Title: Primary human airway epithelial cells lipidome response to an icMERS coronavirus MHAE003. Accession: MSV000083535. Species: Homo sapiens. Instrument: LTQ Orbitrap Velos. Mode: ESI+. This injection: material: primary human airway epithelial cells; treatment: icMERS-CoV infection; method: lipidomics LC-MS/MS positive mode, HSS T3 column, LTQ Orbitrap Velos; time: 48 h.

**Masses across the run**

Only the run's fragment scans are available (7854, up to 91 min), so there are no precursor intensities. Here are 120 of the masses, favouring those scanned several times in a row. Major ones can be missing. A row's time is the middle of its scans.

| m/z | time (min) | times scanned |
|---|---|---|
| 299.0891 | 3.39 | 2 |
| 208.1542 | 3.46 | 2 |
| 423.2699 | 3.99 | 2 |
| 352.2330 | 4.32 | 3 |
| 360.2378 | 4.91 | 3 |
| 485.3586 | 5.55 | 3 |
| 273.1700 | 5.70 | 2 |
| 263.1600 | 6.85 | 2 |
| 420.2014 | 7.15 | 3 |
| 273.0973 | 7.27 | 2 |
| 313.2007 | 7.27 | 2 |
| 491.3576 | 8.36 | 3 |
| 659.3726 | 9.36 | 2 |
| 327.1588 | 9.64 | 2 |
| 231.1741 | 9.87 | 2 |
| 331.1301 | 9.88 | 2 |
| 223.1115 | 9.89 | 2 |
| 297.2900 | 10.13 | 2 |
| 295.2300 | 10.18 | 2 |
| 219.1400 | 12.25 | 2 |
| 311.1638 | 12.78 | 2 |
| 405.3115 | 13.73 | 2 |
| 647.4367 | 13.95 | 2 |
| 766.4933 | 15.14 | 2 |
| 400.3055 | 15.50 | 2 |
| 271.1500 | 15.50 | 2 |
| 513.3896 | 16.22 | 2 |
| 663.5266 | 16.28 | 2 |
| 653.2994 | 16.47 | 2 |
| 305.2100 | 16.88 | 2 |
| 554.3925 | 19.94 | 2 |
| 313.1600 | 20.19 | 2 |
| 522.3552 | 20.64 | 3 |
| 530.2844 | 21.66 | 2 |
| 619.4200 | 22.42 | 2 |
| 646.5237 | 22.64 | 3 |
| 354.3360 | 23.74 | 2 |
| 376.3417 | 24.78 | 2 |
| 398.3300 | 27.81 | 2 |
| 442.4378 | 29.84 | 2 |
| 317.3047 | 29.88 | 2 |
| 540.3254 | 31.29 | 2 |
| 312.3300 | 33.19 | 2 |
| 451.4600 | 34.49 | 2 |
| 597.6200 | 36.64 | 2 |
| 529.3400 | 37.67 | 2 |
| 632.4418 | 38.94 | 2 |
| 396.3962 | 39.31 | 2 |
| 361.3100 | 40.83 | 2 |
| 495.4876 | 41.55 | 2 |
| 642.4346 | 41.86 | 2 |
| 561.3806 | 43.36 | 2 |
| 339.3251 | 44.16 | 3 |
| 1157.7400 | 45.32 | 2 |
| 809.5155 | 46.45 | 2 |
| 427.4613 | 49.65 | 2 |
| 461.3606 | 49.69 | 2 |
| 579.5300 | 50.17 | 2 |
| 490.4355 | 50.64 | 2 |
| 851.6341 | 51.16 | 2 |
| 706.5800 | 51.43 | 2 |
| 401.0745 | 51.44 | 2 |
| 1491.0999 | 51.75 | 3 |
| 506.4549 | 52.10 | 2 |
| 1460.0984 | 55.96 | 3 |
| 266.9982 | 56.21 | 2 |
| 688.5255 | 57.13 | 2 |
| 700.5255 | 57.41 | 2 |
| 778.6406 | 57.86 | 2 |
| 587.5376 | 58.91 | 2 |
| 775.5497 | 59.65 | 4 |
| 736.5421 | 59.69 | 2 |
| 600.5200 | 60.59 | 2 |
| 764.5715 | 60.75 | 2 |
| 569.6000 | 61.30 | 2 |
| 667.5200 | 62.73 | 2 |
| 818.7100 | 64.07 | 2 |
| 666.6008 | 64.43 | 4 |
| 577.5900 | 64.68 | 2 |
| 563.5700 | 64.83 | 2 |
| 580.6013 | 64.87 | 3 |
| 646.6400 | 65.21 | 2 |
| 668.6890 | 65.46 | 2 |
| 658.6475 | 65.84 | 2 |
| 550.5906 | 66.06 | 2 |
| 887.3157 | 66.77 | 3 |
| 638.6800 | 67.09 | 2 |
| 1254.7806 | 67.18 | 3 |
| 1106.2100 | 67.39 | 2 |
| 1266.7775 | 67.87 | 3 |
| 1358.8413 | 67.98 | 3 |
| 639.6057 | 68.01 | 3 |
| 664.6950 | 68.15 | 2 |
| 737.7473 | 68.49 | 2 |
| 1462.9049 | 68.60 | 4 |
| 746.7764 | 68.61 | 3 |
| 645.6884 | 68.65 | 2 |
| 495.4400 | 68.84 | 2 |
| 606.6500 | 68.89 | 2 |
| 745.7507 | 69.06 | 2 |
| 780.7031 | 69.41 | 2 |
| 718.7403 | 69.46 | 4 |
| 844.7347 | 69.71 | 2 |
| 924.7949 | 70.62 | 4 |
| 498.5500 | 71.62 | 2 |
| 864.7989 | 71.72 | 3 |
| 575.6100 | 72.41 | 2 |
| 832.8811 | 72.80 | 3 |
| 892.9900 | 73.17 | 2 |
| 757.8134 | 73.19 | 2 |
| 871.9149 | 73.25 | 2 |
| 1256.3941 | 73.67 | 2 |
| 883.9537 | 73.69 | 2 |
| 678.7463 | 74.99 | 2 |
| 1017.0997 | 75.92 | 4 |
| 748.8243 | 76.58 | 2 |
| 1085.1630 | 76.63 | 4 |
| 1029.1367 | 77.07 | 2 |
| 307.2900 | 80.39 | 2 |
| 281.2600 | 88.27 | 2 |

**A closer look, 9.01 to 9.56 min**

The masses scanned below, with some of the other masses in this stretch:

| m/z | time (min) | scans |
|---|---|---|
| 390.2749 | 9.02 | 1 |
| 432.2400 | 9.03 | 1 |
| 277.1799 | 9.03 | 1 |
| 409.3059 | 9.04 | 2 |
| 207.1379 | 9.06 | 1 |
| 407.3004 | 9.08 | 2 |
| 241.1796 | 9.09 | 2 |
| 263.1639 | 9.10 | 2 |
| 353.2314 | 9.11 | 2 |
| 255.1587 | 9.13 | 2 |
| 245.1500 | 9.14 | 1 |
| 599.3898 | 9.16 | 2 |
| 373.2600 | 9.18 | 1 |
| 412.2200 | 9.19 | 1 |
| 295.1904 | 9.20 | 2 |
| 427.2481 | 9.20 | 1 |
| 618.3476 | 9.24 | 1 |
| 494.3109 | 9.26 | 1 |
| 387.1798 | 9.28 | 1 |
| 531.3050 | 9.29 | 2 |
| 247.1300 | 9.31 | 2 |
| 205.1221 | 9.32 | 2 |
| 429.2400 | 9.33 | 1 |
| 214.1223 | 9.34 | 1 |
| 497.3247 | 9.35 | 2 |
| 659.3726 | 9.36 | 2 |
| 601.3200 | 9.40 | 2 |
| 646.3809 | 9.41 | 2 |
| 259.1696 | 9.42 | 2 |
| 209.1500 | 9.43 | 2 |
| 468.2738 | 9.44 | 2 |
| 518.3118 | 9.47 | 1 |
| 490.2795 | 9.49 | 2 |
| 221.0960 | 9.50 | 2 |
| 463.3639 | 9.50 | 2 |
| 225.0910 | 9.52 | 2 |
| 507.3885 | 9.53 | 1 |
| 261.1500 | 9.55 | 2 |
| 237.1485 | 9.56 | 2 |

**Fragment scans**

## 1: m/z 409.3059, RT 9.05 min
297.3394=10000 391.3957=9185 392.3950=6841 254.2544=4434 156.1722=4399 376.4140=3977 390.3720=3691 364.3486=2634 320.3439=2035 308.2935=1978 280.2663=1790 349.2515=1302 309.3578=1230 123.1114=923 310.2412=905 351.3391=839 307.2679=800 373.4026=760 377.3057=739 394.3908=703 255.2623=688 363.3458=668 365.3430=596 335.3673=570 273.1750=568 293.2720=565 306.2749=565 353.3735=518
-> The ion is C23H41N2O4+. A better scan would help confirm this. Much of the strong signal is not assigned to this ion.

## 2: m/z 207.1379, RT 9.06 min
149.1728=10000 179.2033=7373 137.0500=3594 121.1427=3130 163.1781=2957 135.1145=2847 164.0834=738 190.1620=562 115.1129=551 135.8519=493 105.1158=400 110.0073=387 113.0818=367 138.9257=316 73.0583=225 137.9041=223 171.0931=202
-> Ion formula probably C13H19O2+. A better scan would help confirm this. Much of the strong signal is not assigned to this ion.

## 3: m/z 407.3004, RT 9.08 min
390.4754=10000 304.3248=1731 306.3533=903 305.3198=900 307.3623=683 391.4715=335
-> Ion formula probably C22H39N4O3+. A better scan would help confirm this. Much of the strong signal is not assigned to this ion.

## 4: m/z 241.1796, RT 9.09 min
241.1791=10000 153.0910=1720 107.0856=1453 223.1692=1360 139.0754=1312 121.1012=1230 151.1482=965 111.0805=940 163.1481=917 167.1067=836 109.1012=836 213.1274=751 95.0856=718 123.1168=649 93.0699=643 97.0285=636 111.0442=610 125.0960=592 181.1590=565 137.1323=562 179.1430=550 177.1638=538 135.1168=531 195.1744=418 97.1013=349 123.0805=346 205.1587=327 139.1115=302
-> The ion is C14H25O3+.
Peak formulas, by exact mass:
- 241.1791 precursor
- 223.1692 C14H23O2+ (loss of H2O)
- 205.1587 C14H21O+ (loss of 2 H2O)
- 195.1744 C13H23O+ (loss of CH2O2)
- 181.1590 C12H21O+ (loss of C2H4O2)
- 179.1430 C12H19O+ (loss of C2H6O2)
- 177.1638 C13H21+ (loss of CH2O2 + H2O)
- 167.1067 C10H15O2+ (loss of C4H10O)
- 163.1481 C12H19+ (loss of C2H6O3)
- 153.0910 C9H13O2+ (loss of C5H12O)
- 151.1482 C11H19+ (loss of C3H6O3)
- 139.1115 C9H15O+
- 139.0754 C8H11O2+
- 137.1323 C10H17+
- 135.1168 C10H15+
- 125.0960 C8H13O+
- 123.1168 C9H15+
- 123.0805 C8H11O+
- 121.1012 C9H13+
- 111.0805 C7H11O+
- 111.0442 C6H7O2+
- 109.1012 C8H13+
- 107.0856 C8H11+
- 97.1013 C7H13+
- 97.0285 C5H5O2+
- 95.0856 C7H11+
- 93.0699 C7H9+

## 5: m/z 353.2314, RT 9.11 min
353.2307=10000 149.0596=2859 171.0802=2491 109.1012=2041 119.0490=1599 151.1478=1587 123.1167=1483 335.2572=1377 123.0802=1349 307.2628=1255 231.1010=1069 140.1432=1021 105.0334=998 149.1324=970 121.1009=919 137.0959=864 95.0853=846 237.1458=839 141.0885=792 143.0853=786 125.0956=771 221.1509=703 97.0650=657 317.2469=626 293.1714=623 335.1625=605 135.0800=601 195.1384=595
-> The ion is C20H33O5+.
Peak formulas, by exact mass:
- 353.2307 precursor
- 195.1384 C12H19O2+
- 171.0802 C12H11O+
- 151.1478 C11H19+
- 149.1324 C11H17+
- 149.0596 C9H9O2+
- 143.0853 C11H11+
- 137.0959 C9H13O+
- 135.0800 C9H11O+
- 125.0956 C8H13O+
- 123.1167 C9H15+
- 123.0802 C8H11O+
- 121.1009 C9H13+
- 119.0490 C8H7O+
- 109.1012 C8H13+
- 105.0334 C7H5O+
- 97.0650 C6H9O+
- 95.0853 C7H11+

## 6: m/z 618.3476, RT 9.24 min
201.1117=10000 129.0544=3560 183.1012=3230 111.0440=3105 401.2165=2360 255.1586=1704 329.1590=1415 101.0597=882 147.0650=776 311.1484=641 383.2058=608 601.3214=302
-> [M+NH4]+ of C30H48O12, probably (AA-BD)3 cyclic, O=C1CCCCC(=O)OCCCCOC(=O)CCCCC(=O)OCCCCOC(=O)CCCCC(=O)OCCCCO1.
Peak formulas, by exact mass:
- 401.2165 C20H33O8+
- 383.2058 C20H31O7+
- 329.1590 C16H25O7+
- 311.1484 C16H23O6+
- 255.1586 C14H23O4+
- 201.1117 C10H17O4+
- 183.1012 C10H15O3+
- 147.0650 C6H11O4+
- 129.0544 C6H9O3+
- 111.0440 C6H7O2+
- 101.0597 C5H9O2+
Possible structures for C30H48O12 [M+NH4]+ (probability):
- (AA-BD)3 cyclic, O=C1CCCCC(=O)OCCCCOC(=O)CCCCC(=O)OCCCCOC(=O)CCCCC(=O)OCCCCO1 (82%)
- none of these (18%)

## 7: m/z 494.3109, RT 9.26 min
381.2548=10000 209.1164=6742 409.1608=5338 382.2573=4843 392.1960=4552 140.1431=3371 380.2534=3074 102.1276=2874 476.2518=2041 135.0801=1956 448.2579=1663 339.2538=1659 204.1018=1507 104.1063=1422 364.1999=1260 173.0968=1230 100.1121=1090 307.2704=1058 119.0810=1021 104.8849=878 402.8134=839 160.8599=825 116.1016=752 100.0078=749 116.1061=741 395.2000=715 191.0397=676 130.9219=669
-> Ion formula probably C27H44NO7+. A better scan would help confirm this.
Peak formulas, by exact mass:
- 380.2534 C22H36O5+•
- 339.2538 C20H35O4+
- 209.1164 C12H17O3+
- 204.1018 C12H14NO2+
- 173.0968 C12H13O+
- 135.0801 C9H11O+

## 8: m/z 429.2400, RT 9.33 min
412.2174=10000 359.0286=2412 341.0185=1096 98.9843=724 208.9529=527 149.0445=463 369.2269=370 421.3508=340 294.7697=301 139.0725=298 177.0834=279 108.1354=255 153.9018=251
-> Reads as siloxane background ion. A better scan would help confirm this.

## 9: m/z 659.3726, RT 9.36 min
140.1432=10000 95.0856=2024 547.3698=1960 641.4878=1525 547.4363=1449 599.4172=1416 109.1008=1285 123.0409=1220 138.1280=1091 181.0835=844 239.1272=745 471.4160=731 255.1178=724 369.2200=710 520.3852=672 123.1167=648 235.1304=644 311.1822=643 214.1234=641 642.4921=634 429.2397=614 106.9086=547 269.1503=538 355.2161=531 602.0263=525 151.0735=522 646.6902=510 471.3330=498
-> Fragments with one fitting formula: 140.1432 C9H18N+, 138.1280 C9H16N+, 123.1167 C9H15+, 109.1008 C8H13+, 95.0856 C7H11+.

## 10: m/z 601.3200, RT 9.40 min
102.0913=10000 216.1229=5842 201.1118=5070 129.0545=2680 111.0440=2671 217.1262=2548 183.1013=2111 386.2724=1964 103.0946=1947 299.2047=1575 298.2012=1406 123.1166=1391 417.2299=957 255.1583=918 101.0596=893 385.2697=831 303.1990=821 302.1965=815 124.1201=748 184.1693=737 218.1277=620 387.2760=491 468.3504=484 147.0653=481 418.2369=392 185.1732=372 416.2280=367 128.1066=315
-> The ion is C30H49O12+. A better scan would help confirm this.

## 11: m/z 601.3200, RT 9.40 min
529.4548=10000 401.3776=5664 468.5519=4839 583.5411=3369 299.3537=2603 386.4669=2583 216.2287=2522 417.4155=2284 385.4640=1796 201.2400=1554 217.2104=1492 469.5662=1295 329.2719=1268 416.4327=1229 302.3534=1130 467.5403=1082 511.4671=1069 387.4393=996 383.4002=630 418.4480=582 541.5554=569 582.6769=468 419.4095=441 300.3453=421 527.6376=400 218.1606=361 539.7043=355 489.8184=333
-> The ion is C30H49O12+. A better scan would help confirm this. Much of the strong signal is not assigned to this ion.

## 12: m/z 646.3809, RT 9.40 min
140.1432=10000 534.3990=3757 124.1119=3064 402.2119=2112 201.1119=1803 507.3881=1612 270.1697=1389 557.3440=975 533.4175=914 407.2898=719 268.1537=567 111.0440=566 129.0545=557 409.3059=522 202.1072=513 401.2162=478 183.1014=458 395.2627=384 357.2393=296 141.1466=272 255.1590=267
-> Fragments with one fitting formula: 140.1432 C9H18N+, 124.1119 C8H14N+.

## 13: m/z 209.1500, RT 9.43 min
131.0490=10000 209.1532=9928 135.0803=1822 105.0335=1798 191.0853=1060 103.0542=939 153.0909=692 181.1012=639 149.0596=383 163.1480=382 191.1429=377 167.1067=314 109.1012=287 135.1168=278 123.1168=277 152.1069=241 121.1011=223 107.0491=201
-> Ion formula probably C13H21O2+.

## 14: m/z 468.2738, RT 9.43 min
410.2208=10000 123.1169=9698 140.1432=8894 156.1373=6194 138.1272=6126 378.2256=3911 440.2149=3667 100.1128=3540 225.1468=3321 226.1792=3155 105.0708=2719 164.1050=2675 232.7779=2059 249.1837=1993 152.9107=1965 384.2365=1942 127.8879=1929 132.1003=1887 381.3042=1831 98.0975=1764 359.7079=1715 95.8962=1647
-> Fragments with one fitting formula: 140.1432 C9H18N+, 138.1272 C9H16N+, 123.1169 C9H15+, 100.1128 C6H14N+.

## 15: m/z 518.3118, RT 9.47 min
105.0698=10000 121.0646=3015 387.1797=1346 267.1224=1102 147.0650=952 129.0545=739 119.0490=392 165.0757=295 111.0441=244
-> Tentative formulas, best first: C29H44NO7+ 0.20. Fragments with one fitting formula: 105.0698 C8H9+.

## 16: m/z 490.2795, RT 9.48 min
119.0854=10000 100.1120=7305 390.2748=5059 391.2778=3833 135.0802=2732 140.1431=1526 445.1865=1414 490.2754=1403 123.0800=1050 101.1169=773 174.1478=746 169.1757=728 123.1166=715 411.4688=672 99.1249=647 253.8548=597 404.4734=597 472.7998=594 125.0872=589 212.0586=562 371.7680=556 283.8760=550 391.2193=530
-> Fragments with one fitting formula: 140.1431 C9H18N+, 123.1166 C9H15+, 119.0854 C9H11+, 100.1120 C6H14N+.

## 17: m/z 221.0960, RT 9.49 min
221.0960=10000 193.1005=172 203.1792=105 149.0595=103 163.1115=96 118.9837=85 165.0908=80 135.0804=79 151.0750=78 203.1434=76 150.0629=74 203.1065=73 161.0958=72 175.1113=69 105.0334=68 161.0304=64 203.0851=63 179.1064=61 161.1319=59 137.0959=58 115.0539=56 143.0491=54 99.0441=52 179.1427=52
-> Ion C16H13O+, likely [M+H]+ of C16H12O; structure open.

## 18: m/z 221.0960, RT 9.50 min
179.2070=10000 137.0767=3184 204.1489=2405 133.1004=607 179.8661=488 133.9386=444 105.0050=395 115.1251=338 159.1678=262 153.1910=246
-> Ion formula probably C16H13O+. A better scan would help confirm this. Much of the strong signal is not assigned to this ion.

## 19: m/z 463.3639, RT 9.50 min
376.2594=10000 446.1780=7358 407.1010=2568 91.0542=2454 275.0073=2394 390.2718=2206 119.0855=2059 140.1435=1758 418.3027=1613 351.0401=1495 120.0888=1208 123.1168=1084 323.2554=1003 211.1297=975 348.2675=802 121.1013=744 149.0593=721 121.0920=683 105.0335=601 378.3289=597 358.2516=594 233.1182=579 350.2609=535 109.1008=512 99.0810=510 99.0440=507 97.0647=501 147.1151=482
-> Fragments with one fitting formula: 140.1435 C9H18N+, 123.1168 C9H15+, 121.1013 C9H13+, 119.0855 C9H11+, 109.1008 C8H13+, 99.0810 C6H11O+, 91.0542 C7H7+. Possible markers: 91.0542 (benzyl or tropylium).

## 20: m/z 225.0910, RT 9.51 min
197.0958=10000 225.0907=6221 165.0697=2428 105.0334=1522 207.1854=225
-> Tentatively methyl 2-hydroxy-2,2-diphenylacetate, COC(=O)C(O)(c1ccccc1)c1ccccc1 (C15H14O3, [M+H-H2O]+).
Peak formulas, by exact mass:
- 225.0907 precursor
- 197.0958 C14H13O+ (loss of CO)
- 165.0697 C13H9+ (loss of C2H4O2)
- 105.0334 C7H5O+
Possible structures for C15H14O3 [M+H-H2O]+ (probability):
- methyl 2-hydroxy-2,2-diphenylacetate, COC(=O)C(O)(c1ccccc1)c1ccccc1 (69%)
- none of these (31%)

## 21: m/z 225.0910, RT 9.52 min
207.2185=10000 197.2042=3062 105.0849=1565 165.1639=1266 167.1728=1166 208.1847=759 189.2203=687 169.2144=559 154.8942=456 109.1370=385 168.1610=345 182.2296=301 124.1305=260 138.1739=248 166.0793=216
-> The ion is C15H13O2+. A better scan would help confirm this. Much of the strong signal is not assigned to this ion.

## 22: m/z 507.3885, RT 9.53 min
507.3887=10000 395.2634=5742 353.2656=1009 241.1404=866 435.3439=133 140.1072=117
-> Tentative formulas, best first: C28H51N4O4+ 0.10.

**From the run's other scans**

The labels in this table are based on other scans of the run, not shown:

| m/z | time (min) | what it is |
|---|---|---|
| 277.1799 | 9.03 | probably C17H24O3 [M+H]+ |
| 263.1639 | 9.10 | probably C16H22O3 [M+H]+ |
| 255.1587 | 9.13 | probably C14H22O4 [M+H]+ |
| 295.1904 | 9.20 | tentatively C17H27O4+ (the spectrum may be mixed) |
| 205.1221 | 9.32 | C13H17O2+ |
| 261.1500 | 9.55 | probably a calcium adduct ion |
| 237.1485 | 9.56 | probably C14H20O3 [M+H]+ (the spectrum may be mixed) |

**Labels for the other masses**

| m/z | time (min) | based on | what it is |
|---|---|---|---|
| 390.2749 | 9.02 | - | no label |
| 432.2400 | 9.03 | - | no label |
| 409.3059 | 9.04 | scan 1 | probably C23H41N2O4+ (the spectrum may be mixed) |
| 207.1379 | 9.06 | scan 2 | tentatively C13H19O2+ (the spectrum may be mixed) |
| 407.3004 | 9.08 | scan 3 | tentatively C22H39N4O3+ (the spectrum may be mixed) |
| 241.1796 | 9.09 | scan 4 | C14H25O3+ |
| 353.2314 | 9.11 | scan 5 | C20H33O5+ |
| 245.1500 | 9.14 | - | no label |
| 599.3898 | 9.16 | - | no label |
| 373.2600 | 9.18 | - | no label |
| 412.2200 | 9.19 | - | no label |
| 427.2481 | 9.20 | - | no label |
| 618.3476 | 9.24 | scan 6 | likely (AA-BD)3 cyclic, C30H48O12 [M+NH4]+, usually a lab contaminant |
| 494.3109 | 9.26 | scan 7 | tentatively C27H44NO7+ |
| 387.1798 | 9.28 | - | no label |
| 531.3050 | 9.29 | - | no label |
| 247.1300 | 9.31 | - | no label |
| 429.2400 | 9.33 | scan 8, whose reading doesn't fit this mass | no label |
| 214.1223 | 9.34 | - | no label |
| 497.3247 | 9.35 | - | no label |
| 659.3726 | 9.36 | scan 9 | no label |
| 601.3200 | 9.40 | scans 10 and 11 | probably C30H49O12+ |
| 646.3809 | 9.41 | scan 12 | no label |
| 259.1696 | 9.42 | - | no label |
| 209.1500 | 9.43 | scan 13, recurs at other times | tentatively C13H21O2+ (perhaps background, or a peak's tail) |
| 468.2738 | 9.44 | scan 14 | no label |
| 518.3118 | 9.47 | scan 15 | no label |
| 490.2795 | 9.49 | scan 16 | no label |
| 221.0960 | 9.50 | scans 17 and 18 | probably C16H12O [M+H]+ |
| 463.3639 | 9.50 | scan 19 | no label |
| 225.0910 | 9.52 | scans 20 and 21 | tentatively methyl 2-hydroxy-2,2-diphenylacetate, C15H14O3 [M+H-H2O]+ |
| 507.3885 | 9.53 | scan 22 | no label |